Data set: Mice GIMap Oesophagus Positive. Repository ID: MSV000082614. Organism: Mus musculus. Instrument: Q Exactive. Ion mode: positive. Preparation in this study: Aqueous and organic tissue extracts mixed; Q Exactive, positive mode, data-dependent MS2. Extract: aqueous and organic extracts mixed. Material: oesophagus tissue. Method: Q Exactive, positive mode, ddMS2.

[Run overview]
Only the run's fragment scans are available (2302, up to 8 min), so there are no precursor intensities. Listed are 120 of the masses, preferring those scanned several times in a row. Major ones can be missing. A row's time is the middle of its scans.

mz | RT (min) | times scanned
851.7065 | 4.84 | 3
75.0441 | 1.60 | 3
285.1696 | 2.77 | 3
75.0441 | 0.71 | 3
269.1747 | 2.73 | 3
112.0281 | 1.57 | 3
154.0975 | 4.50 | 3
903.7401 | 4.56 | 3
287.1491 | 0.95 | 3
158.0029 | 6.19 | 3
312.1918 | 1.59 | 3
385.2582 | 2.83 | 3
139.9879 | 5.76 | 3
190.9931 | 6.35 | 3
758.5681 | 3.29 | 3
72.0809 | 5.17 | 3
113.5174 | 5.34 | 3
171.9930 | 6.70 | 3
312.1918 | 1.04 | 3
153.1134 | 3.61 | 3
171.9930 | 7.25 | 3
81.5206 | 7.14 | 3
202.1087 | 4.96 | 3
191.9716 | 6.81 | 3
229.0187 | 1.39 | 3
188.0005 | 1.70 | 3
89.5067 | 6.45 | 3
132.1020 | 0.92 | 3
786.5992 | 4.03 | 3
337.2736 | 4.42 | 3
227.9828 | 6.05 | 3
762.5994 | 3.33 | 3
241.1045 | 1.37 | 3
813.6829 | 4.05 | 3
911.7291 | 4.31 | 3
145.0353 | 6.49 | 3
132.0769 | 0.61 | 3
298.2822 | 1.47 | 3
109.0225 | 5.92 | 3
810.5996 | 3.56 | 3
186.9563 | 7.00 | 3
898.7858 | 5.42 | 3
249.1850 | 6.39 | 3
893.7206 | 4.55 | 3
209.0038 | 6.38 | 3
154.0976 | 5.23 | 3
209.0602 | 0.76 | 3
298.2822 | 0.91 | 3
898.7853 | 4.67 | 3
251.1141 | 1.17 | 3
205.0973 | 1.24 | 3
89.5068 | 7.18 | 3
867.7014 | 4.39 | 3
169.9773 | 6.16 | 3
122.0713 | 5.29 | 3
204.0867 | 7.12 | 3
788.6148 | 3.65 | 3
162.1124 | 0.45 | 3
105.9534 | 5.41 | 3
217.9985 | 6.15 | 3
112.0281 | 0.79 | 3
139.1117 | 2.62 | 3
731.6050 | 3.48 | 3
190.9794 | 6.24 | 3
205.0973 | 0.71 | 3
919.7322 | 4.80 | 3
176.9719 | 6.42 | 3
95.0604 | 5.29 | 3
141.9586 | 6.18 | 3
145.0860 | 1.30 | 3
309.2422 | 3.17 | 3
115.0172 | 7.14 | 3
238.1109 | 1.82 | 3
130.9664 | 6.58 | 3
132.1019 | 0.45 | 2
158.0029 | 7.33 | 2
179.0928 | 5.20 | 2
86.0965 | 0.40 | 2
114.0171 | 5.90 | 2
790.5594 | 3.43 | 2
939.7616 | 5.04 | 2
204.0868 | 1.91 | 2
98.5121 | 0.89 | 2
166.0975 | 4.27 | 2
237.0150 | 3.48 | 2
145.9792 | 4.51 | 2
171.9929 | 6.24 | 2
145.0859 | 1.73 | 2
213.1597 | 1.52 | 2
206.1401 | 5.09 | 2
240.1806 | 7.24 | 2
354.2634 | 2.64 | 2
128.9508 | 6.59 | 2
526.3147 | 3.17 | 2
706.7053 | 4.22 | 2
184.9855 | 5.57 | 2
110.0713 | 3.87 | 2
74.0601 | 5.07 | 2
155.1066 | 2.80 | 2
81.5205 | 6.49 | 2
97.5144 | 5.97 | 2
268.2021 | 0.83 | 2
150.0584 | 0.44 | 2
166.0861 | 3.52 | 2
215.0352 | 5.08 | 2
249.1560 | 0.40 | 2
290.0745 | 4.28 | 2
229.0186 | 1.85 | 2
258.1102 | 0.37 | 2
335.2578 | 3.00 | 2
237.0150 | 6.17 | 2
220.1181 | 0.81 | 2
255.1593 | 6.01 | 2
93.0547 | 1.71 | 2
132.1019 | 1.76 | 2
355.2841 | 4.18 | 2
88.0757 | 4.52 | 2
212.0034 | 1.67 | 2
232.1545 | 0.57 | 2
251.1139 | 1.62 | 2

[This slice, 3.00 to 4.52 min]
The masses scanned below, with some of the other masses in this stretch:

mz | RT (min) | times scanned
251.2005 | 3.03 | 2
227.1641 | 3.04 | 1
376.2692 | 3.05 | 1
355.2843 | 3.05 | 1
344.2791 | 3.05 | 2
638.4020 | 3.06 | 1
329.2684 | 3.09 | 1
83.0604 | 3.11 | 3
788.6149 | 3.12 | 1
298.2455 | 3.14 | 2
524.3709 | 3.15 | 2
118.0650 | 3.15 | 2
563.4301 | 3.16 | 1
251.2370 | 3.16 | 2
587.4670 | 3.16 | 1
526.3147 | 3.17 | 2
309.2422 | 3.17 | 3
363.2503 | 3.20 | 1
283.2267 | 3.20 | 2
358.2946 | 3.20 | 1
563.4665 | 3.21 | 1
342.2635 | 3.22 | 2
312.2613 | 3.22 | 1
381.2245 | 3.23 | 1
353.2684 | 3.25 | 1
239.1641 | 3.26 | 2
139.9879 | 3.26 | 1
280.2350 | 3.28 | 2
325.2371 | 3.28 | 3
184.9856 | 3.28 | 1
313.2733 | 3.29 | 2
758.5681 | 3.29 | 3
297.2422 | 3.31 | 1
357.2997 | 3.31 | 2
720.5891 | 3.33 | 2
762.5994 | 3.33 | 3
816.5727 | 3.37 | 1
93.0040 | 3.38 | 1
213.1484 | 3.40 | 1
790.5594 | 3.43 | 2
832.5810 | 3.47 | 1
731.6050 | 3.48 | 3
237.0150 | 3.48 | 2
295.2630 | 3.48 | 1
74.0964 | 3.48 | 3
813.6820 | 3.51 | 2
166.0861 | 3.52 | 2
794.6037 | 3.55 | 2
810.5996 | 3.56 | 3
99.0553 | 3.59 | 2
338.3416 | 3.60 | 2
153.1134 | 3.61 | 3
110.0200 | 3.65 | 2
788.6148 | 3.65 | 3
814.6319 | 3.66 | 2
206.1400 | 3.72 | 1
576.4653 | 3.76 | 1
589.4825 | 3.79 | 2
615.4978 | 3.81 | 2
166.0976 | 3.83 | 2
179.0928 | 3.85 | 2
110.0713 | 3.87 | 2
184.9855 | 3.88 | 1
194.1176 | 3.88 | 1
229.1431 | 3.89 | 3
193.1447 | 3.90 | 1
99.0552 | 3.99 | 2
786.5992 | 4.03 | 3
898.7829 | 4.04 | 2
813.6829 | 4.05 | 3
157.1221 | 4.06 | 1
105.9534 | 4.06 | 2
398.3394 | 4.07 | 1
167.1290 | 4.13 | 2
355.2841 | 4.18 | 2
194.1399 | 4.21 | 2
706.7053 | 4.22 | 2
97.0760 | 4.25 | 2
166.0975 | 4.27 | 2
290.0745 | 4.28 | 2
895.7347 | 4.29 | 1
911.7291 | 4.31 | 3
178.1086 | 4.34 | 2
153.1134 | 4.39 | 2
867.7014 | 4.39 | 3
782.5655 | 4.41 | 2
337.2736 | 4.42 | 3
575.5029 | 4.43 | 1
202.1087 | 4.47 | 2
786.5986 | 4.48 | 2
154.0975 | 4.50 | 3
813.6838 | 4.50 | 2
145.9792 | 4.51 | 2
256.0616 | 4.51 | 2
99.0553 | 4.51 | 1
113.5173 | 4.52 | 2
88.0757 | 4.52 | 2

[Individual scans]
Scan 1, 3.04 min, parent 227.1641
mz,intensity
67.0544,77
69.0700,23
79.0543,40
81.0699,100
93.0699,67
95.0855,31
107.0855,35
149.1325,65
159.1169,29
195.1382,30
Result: Likely formula C13H22O3 ([M+H]+, ion C13H23O3+). Estimated probability 0.78. Class: Fatty Acyls.
Peaks:
67.0544 C5H7+
69.0700 C5H9+
79.0543 C6H7+
81.0699 C6H9+
93.0699 C7H9+
95.0855 C7H11+
107.0855 C8H11+
149.1325 C11H17+ loss of C2H6O3
159.1169 C12H15+
195.1382 C12H19O2+ loss of CH4O

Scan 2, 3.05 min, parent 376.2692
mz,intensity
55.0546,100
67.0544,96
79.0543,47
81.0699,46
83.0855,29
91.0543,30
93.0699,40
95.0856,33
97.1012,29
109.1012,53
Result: Likely formula C19H34O6 ([M+NH4]+, ion C19H38NO6+). Estimated probability 0.85.
Peaks:
55.0546 C4H7+
67.0544 C5H7+
79.0543 C6H7+
81.0699 C6H9+
83.0855 C6H11+
91.0543 C7H7+
93.0699 C7H9+
95.0856 C7H11+
97.1012 C7H13+
109.1012 C8H13+

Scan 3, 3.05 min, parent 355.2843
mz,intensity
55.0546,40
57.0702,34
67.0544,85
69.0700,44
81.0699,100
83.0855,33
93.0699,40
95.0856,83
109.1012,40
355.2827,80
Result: Likely formula C21H38O4 ([M+H]+, ion C21H39O4+). Estimated probability 0.93.
Peaks:
55.0546 C4H7+
57.0702 C4H9+
67.0544 C5H7+
69.0700 C5H9+
81.0699 C6H9+
83.0855 C6H11+
93.0699 C7H9+
95.0856 C7H11+
109.1012 C8H13+
355.2827 C21H39O4+ precursor

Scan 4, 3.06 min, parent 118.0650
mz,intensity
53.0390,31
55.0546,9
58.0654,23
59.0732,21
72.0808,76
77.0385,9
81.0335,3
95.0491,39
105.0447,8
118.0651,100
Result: Ion formula C8H8N+; adduct and structure open.

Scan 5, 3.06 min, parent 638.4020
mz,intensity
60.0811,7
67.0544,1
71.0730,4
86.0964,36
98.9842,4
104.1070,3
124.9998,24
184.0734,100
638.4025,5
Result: A weak lead: PC 23:1;O2, C31H60NO10P, [M+H]+. Estimated probability 0.64.
Peaks:
60.0811 C3H10N+
86.0964 C5H12N+
124.9998 C2H6O4P+
184.0734 C5H15NO4P+
638.4025 C31H61NO10P+ precursor

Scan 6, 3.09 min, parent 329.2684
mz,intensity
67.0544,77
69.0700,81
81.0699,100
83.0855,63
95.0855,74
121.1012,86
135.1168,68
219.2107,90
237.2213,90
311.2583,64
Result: A weak lead: MG 16:1, C19H36O4, [M+H]+. Estimated probability 0.52.
Peaks:
67.0544 C5H7+
69.0700 C5H9+
81.0699 C6H9+
83.0855 C6H11+
95.0855 C7H11+
121.1012 C9H13+
135.1168 C10H15+
219.2107 C16H27+
237.2213 C16H29O+ loss of C3H8O3
311.2583 C19H35O3+ loss of H2O

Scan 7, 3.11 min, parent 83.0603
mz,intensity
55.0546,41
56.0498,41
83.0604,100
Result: Likely formula C4H6N2 ([M+H]+, ion C4H7N2+).

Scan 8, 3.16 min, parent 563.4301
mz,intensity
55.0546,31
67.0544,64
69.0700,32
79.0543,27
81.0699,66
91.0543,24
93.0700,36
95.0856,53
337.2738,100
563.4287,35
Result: Tentative composition C34H59O6+. Estimated probability 0.74.
Peaks:
55.0546 C4H7+
67.0544 C5H7+
69.0700 C5H9+
79.0543 C6H7+
81.0699 C6H9+
91.0543 C7H7+
93.0700 C7H9+
95.0856 C7H11+
337.2738 C21H37O3+
563.4287 C34H59O6+ precursor

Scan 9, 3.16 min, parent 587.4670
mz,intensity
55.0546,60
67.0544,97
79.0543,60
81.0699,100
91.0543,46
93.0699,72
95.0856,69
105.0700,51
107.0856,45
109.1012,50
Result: Tentative composition C37H63O5+.
Peaks:
55.0546 C4H7+
67.0544 C5H7+
79.0543 C6H7+
81.0699 C6H9+
91.0543 C7H7+
93.0699 C7H9+
95.0856 C7H11+
105.0700 C8H9+
107.0856 C8H11+
109.1012 C8H13+

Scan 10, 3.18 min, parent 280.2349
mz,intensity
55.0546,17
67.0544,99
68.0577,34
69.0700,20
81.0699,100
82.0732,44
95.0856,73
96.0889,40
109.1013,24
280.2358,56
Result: Ion formula C18H31O2+; adduct and structure open. What was isolated is the M+1 isotope of that ion. Estimated probability 0.98.

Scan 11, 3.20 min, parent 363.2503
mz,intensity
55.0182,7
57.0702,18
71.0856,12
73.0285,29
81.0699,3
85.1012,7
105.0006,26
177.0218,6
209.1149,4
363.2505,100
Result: Tentative composition C20H36NaO4+. This ion alone may not settle the call. Estimated probability 0.88.
Peaks:
55.0182 C3H3O+
57.0702 C4H9+
71.0856 C5H11+
73.0285 C3H5O2+
81.0699 C6H9+
85.1012 C6H13+
209.1149 C10H18NaO3+
363.2505 C20H36NaO4+ precursor

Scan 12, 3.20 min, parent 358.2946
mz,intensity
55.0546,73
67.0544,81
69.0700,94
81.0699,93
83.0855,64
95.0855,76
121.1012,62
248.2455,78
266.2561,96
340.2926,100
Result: Tentative composition C20H40NO4+. This ion alone may not settle the call. Estimated probability 0.68.
Peaks:
55.0546 C4H7+
67.0544 C5H7+
69.0700 C5H9+
81.0699 C6H9+
83.0855 C6H11+
95.0855 C7H11+
121.1012 C9H13+

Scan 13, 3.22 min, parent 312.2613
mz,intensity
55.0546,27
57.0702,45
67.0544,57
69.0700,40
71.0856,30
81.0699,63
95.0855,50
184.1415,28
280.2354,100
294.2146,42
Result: Ion formula C19H35O3+; adduct and structure open. What was isolated is the M+1 isotope of that ion. Estimated probability 0.97.

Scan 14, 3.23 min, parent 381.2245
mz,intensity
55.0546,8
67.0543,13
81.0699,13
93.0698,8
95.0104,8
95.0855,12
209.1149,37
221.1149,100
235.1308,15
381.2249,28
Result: Likely formula C19H34O6 ([M+Na]+, ion C19H34NaO6+). Estimated probability 0.79.
Peaks:
55.0546 C4H7+
67.0543 C5H7+
81.0699 C6H9+
93.0698 C7H9+
95.0104 C3H4NaO2+
95.0855 C7H11+
209.1149 C10H18NaO3+
221.1149 C11H18NaO3+
235.1308 C12H20NaO3+
381.2249 C19H34NaO6+ precursor

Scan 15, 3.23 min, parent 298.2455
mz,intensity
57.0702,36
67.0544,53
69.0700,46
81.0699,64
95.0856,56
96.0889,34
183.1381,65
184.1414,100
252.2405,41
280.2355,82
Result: Ion formula C18H33O3+; adduct and structure open. What was isolated is the M+1 isotope of that ion. Estimated probability 0.98.

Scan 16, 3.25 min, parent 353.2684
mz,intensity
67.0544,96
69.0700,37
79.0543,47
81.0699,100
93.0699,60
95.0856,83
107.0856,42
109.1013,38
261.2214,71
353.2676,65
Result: A weak lead: MG 18:3, C21H36O4, [M+H]+. Estimated probability 0.57.
Peaks:
67.0544 C5H7+
69.0700 C5H9+
79.0543 C6H7+
81.0699 C6H9+
93.0699 C7H9+
95.0856 C7H11+
107.0856 C8H11+
109.1013 C8H13+
261.2214 C18H29O+ loss of C3H8O3
353.2676 C21H37O4+ precursor

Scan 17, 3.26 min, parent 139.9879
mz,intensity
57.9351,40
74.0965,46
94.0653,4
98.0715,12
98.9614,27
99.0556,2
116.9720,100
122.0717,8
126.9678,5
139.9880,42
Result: Likely inorganic or metal-containing ion. This scan alone may not settle the call. Estimated probability 0.78.

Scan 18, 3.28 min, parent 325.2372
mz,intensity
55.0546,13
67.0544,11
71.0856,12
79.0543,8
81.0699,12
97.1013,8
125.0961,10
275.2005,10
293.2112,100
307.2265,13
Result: A weak lead: FA 18:3;O2 methyl ester, C19H32O4, [M+H]+. Estimated probability 0.63.
Peaks:
55.0546 C4H7+
67.0544 C5H7+
71.0856 C5H11+
79.0543 C6H7+
81.0699 C6H9+
97.1013 C7H13+
125.0961 C8H13O+
275.2005 C18H27O2+
293.2112 C18H29O3+ loss of CH4O
307.2265 C19H31O3+ loss of H2O

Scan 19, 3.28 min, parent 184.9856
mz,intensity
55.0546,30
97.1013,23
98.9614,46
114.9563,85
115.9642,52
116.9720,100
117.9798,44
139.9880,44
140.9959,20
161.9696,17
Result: Likely inorganic or metal-containing ion. Estimated probability 0.80.

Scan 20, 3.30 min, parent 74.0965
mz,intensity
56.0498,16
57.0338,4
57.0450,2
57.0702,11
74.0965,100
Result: Ion formula C4H12N+; adduct and structure open.

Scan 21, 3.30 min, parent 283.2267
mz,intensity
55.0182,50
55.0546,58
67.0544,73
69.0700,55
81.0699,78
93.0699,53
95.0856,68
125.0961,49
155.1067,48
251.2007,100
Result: A weak lead: FA 16:2;O methyl ester, C17H30O3, [M+H]+. Estimated probability 0.50.
Peaks:
55.0182 C3H3O+
55.0546 C4H7+
67.0544 C5H7+
69.0700 C5H9+
81.0699 C6H9+
93.0699 C7H9+
95.0856 C7H11+
125.0961 C8H13O+
155.1067 C9H15O2+
251.2007 C16H27O2+ loss of CH4O

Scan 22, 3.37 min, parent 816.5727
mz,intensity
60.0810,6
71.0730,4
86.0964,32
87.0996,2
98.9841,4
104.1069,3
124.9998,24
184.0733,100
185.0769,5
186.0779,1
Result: Tentative composition C44H83NO10P+. Estimated probability 0.81. Class: Glycerophospholipids.
Peaks:
60.0810 C3H10N+
86.0964 C5H12N+
98.9841 H4O4P+
124.9998 C2H6O4P+
184.0733 C5H15NO4P+

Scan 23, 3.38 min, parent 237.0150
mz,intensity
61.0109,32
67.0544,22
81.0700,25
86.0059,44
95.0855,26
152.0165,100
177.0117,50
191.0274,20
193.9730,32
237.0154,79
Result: [M+H]+ of C10H8N2OS2; best candidate, uncertain: 2-(4,5-dihydro-1,3-thiazol-2-yl)-1,3-benzothiazol-6-ol, Oc1ccc2nc(C3=NCCS3)sc2c1. Estimated probability 0.50. Class: Benzothiazoles.
Peaks:
61.0109 C2H5S+
86.0059 C3H4NS+
152.0165 C7H6NOS+ loss of C3H3NS
177.0117 C8H5N2OS+ loss of C2H4S
191.0274 C9H7N2OS+ loss of CH2S
237.0154 C10H9N2OS2+ precursor
Chance of each structure for C10H8N2OS2 [M+H]+:
0.50 2-(4,5-dihydro-1,3-thiazol-2-yl)-1,3-benzothiazol-6-ol, Oc1ccc2nc(C3=NCCS3)sc2c1
0.04 2-(4,5-dihydro-1,3-thiazol-2-yl)-1,2-benzothiazol-3-one, O=c1c2ccccc2sn1C1=NCCS1
0.04 2-(4,5-dihydro-1,3-thiazol-2-yl)-1,3-benzothiazol-4-ol, Oc1cccc2sc(C3=NCCS3)nc12
0.42 not listed

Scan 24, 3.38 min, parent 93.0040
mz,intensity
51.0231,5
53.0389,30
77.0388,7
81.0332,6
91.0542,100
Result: Unassigned.

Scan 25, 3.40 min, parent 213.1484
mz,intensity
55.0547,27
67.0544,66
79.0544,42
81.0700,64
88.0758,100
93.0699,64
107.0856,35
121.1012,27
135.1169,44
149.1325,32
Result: Mass differences fit CH2O2 + H2O to 149.1325. Small ions: 149.1325 C11H17+, 135.1169 C10H15+, 121.1012 C9H13+, 107.0856 C8H11+, 93.0699 C7H9+, 81.0700 C6H9+, 79.0544 C6H7+, 67.0544 C5H7+, 55.0547 C4H7+.

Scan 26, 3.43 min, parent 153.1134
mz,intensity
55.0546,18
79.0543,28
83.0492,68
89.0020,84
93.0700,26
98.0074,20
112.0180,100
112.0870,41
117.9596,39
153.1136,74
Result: Tentative composition C7H13N4+.

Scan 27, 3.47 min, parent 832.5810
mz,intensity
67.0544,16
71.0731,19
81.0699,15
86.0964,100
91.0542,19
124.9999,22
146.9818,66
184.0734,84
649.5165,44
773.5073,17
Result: Tentative composition C46H84NNaO8P+. Estimated probability 0.57. Class: Glycerophospholipids.
Peaks:
67.0544 C5H7+
81.0699 C6H9+
86.0964 C5H12N+
91.0542 C7H7+
146.9818 C2H5NaO4P+
773.5073 C43H75NaO8P+ loss of C3H9N

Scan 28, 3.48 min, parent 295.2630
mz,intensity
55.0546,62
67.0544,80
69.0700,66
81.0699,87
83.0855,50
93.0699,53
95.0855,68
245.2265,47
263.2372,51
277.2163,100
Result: Ion formula C19H35O2+; adduct and structure open. Estimated probability 1.00. Class: Fatty Acyls.
Peaks:
55.0546 C4H7+
67.0544 C5H7+
69.0700 C5H9+
81.0699 C6H9+
83.0855 C6H11+
93.0699 C7H9+
95.0855 C7H11+
245.2265 C18H29+
263.2372 C18H31O+ loss of CH4O

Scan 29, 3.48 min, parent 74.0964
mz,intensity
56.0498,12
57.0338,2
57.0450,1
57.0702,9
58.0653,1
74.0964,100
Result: Ion formula C4H12N+; adduct and structure open.

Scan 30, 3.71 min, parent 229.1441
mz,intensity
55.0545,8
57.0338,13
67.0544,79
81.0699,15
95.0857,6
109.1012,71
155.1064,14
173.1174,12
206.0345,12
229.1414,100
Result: Small ions: 173.1174 C9H17O3+, 155.1064 C9H15O2+, 109.1012 C8H13+, 95.0857 C7H11+, 81.0699 C6H9+, 67.0544 C5H7+, 57.0338 C3H5O+, 55.0545 C4H7+. Tentative formulas, best first: C12H21O4+ 0.43.

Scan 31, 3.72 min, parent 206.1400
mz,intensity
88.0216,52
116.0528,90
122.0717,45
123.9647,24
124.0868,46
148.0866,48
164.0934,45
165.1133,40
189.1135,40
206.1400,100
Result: Tentative composition C10H16N5+. Estimated probability 0.87.
Peaks:
122.0717 C6H8N3+ loss of C4H8N2
124.0868 C6H10N3+ loss of C4H6N2
148.0866 C8H10N3+ loss of C2H6N2
164.0934 C7H10N5+ loss of C3H6
165.1133 C8H13N4+ loss of C2H3N
189.1135 C10H13N4+ loss of NH3
206.1400 C10H16N5+ precursor

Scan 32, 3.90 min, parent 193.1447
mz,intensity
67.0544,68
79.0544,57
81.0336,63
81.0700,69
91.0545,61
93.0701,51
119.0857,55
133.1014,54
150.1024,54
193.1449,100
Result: Tentative composition C10H17N4+. Estimated probability 0.53.
Peaks:
67.0544 C5H7+
79.0544 C6H7+
81.0700 C6H9+
91.0545 C7H7+
93.0701 C7H9+
150.1024 C8H12N3+ loss of C2H5N
193.1449 C10H17N4+ precursor

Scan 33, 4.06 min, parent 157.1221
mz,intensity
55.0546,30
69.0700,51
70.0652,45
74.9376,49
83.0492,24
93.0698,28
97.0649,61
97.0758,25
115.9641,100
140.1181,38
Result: Small ions: 140.1181 C7H14N3+, 97.0758 C5H9N2+, 97.0649 C6H9O+, 83.0492 C5H7O+, 69.0700 C5H9+, 55.0546 C4H7+.

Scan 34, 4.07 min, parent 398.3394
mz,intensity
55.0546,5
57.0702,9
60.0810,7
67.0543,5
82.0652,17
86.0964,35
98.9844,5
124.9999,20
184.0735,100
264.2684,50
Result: Small ions: 86.0964 C5H12N+, 82.0652 C5H8N+, 67.0543 C5H7+, 60.0810 C3H10N+, 57.0702 C4H9+, 55.0546 C4H7+.

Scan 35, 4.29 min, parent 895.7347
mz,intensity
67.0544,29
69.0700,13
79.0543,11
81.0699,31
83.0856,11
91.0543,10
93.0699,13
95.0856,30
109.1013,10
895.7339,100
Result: Small ions: 109.1013 C8H13+, 95.0856 C7H11+, 93.0699 C7H9+, 91.0543 C7H7+, 83.0856 C6H11+, 81.0699 C6H9+, 79.0543 C6H7+, 69.0700 C5H9+, 67.0544 C5H7+. Often a marker: 91.0543 (benzyl or tropylium); isomers are possible.

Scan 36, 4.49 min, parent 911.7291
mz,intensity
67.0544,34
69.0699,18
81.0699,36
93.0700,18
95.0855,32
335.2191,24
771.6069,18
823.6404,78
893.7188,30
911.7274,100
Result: Tentative composition C55H100NaO8+.
Peaks:
67.0544 C5H7+
69.0699 C5H9+
81.0699 C6H9+
93.0700 C7H9+
95.0855 C7H11+
335.2191 C18H32NaO4+
823.6404 C50H88NaO7+ loss of C5H12O
893.7188 C55H98NaO7+ loss of H2O
911.7274 C55H100NaO8+ precursor

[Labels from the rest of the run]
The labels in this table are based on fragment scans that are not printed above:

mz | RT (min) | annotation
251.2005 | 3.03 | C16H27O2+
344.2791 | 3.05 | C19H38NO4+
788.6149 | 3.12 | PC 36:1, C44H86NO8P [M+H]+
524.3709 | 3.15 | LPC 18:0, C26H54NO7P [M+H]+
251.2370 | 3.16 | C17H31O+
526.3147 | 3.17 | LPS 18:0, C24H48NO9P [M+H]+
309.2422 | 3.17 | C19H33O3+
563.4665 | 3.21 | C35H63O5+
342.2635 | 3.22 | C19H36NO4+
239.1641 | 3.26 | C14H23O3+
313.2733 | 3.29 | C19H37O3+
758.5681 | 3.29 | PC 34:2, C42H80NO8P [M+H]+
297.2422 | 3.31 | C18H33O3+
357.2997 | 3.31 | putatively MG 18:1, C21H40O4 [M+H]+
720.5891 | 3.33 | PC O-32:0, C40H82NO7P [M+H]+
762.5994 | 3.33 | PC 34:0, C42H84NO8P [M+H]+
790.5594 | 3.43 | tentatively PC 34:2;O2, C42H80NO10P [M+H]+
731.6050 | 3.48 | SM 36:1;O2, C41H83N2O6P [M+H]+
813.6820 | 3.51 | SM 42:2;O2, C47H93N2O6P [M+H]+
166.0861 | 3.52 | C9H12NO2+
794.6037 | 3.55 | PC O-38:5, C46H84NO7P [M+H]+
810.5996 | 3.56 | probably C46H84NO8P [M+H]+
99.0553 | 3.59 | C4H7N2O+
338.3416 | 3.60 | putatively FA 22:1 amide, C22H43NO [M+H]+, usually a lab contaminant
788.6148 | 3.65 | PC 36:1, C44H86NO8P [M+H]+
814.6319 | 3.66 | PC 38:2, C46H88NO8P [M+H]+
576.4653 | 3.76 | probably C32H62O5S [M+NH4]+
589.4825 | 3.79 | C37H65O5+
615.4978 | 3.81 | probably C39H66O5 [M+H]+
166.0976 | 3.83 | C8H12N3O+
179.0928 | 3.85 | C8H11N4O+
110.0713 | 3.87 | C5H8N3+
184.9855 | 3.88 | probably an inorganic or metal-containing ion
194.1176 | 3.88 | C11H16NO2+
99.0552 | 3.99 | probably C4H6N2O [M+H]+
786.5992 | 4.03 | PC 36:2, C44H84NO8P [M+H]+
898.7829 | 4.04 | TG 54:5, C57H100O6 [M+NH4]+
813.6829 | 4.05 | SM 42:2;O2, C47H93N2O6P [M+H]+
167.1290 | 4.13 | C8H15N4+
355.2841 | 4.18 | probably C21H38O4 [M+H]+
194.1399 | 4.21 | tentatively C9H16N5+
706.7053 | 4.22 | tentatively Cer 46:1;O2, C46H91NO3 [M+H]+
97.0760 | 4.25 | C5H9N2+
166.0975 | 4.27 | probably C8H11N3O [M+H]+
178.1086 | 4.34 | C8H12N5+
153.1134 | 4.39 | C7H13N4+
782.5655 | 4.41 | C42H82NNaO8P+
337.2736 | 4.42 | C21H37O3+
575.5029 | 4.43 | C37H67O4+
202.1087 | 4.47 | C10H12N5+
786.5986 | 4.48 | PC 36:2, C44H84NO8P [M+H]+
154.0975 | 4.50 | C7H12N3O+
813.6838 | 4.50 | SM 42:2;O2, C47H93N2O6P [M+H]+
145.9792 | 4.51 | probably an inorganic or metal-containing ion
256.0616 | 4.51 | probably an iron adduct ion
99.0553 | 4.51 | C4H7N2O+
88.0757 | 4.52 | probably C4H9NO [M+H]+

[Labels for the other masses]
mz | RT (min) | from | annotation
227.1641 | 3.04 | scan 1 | probably C13H22O3 [M+H]+
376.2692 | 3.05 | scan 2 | probably C19H34O6 [M+NH4]+
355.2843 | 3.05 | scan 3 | probably C21H38O4 [M+H]+
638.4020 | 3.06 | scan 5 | tentatively PC 23:1;O2, C31H60NO10P [M+H]+
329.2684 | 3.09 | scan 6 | tentatively MG 16:1, C19H36O4 [M+H]+
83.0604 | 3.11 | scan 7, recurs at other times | probably C4H6N2 [M+H]+ (perhaps background, or a peak's tail)
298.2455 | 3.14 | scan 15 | perhaps an isotope peak of C18H33O3+
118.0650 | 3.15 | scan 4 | probably C8H8N+
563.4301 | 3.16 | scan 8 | tentatively C34H59O6+
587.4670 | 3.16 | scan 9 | tentatively C37H63O5+
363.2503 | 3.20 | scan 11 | tentatively C20H36NaO4+
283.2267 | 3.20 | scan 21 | tentatively FA 16:2;O methyl ester, C17H30O3 [M+H]+
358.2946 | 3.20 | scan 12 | tentatively C20H40NO4+
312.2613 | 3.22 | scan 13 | perhaps an isotope peak of C19H35O3+
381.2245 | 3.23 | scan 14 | probably C19H34O6 [M+Na]+
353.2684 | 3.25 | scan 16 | tentatively MG 18:3, C21H36O4 [M+H]+
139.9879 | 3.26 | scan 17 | probably an inorganic or metal-containing ion
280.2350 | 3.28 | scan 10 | perhaps an isotope peak of C18H31O2+
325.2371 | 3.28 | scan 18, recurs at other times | tentatively FA 18:3;O2 methyl ester, C19H32O4 [M+H]+ (perhaps background, or a peak's tail)
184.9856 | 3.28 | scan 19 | probably an inorganic or metal-containing ion
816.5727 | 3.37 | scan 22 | tentatively C44H83NO10P+
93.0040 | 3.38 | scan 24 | not assigned
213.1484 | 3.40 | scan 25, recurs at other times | not assigned (perhaps background, or a peak's tail)
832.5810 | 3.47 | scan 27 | tentatively C46H84NNaO8P+
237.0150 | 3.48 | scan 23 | tentatively 2-(4,5-dihydro-1,3-thiazol-2-yl)-1,3-benzothiazol-6-ol, C10H8N2OS2 [M+H]+
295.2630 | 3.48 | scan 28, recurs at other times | C19H35O2+ (perhaps background, or a peak's tail)
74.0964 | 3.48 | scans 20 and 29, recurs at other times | probably C4H12N+ (perhaps background, or a peak's tail)
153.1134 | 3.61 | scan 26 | tentatively C7H13N4+
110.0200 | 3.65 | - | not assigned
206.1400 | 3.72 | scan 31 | tentatively C10H16N5+
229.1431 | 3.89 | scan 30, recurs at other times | not assigned (perhaps background, or a peak's tail)
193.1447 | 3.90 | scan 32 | tentatively C10H17N4+
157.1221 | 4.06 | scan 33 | not assigned
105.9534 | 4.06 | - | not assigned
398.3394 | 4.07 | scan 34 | not assigned
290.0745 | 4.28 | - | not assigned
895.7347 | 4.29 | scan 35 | not assigned
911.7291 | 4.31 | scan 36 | tentatively C55H100NaO8+
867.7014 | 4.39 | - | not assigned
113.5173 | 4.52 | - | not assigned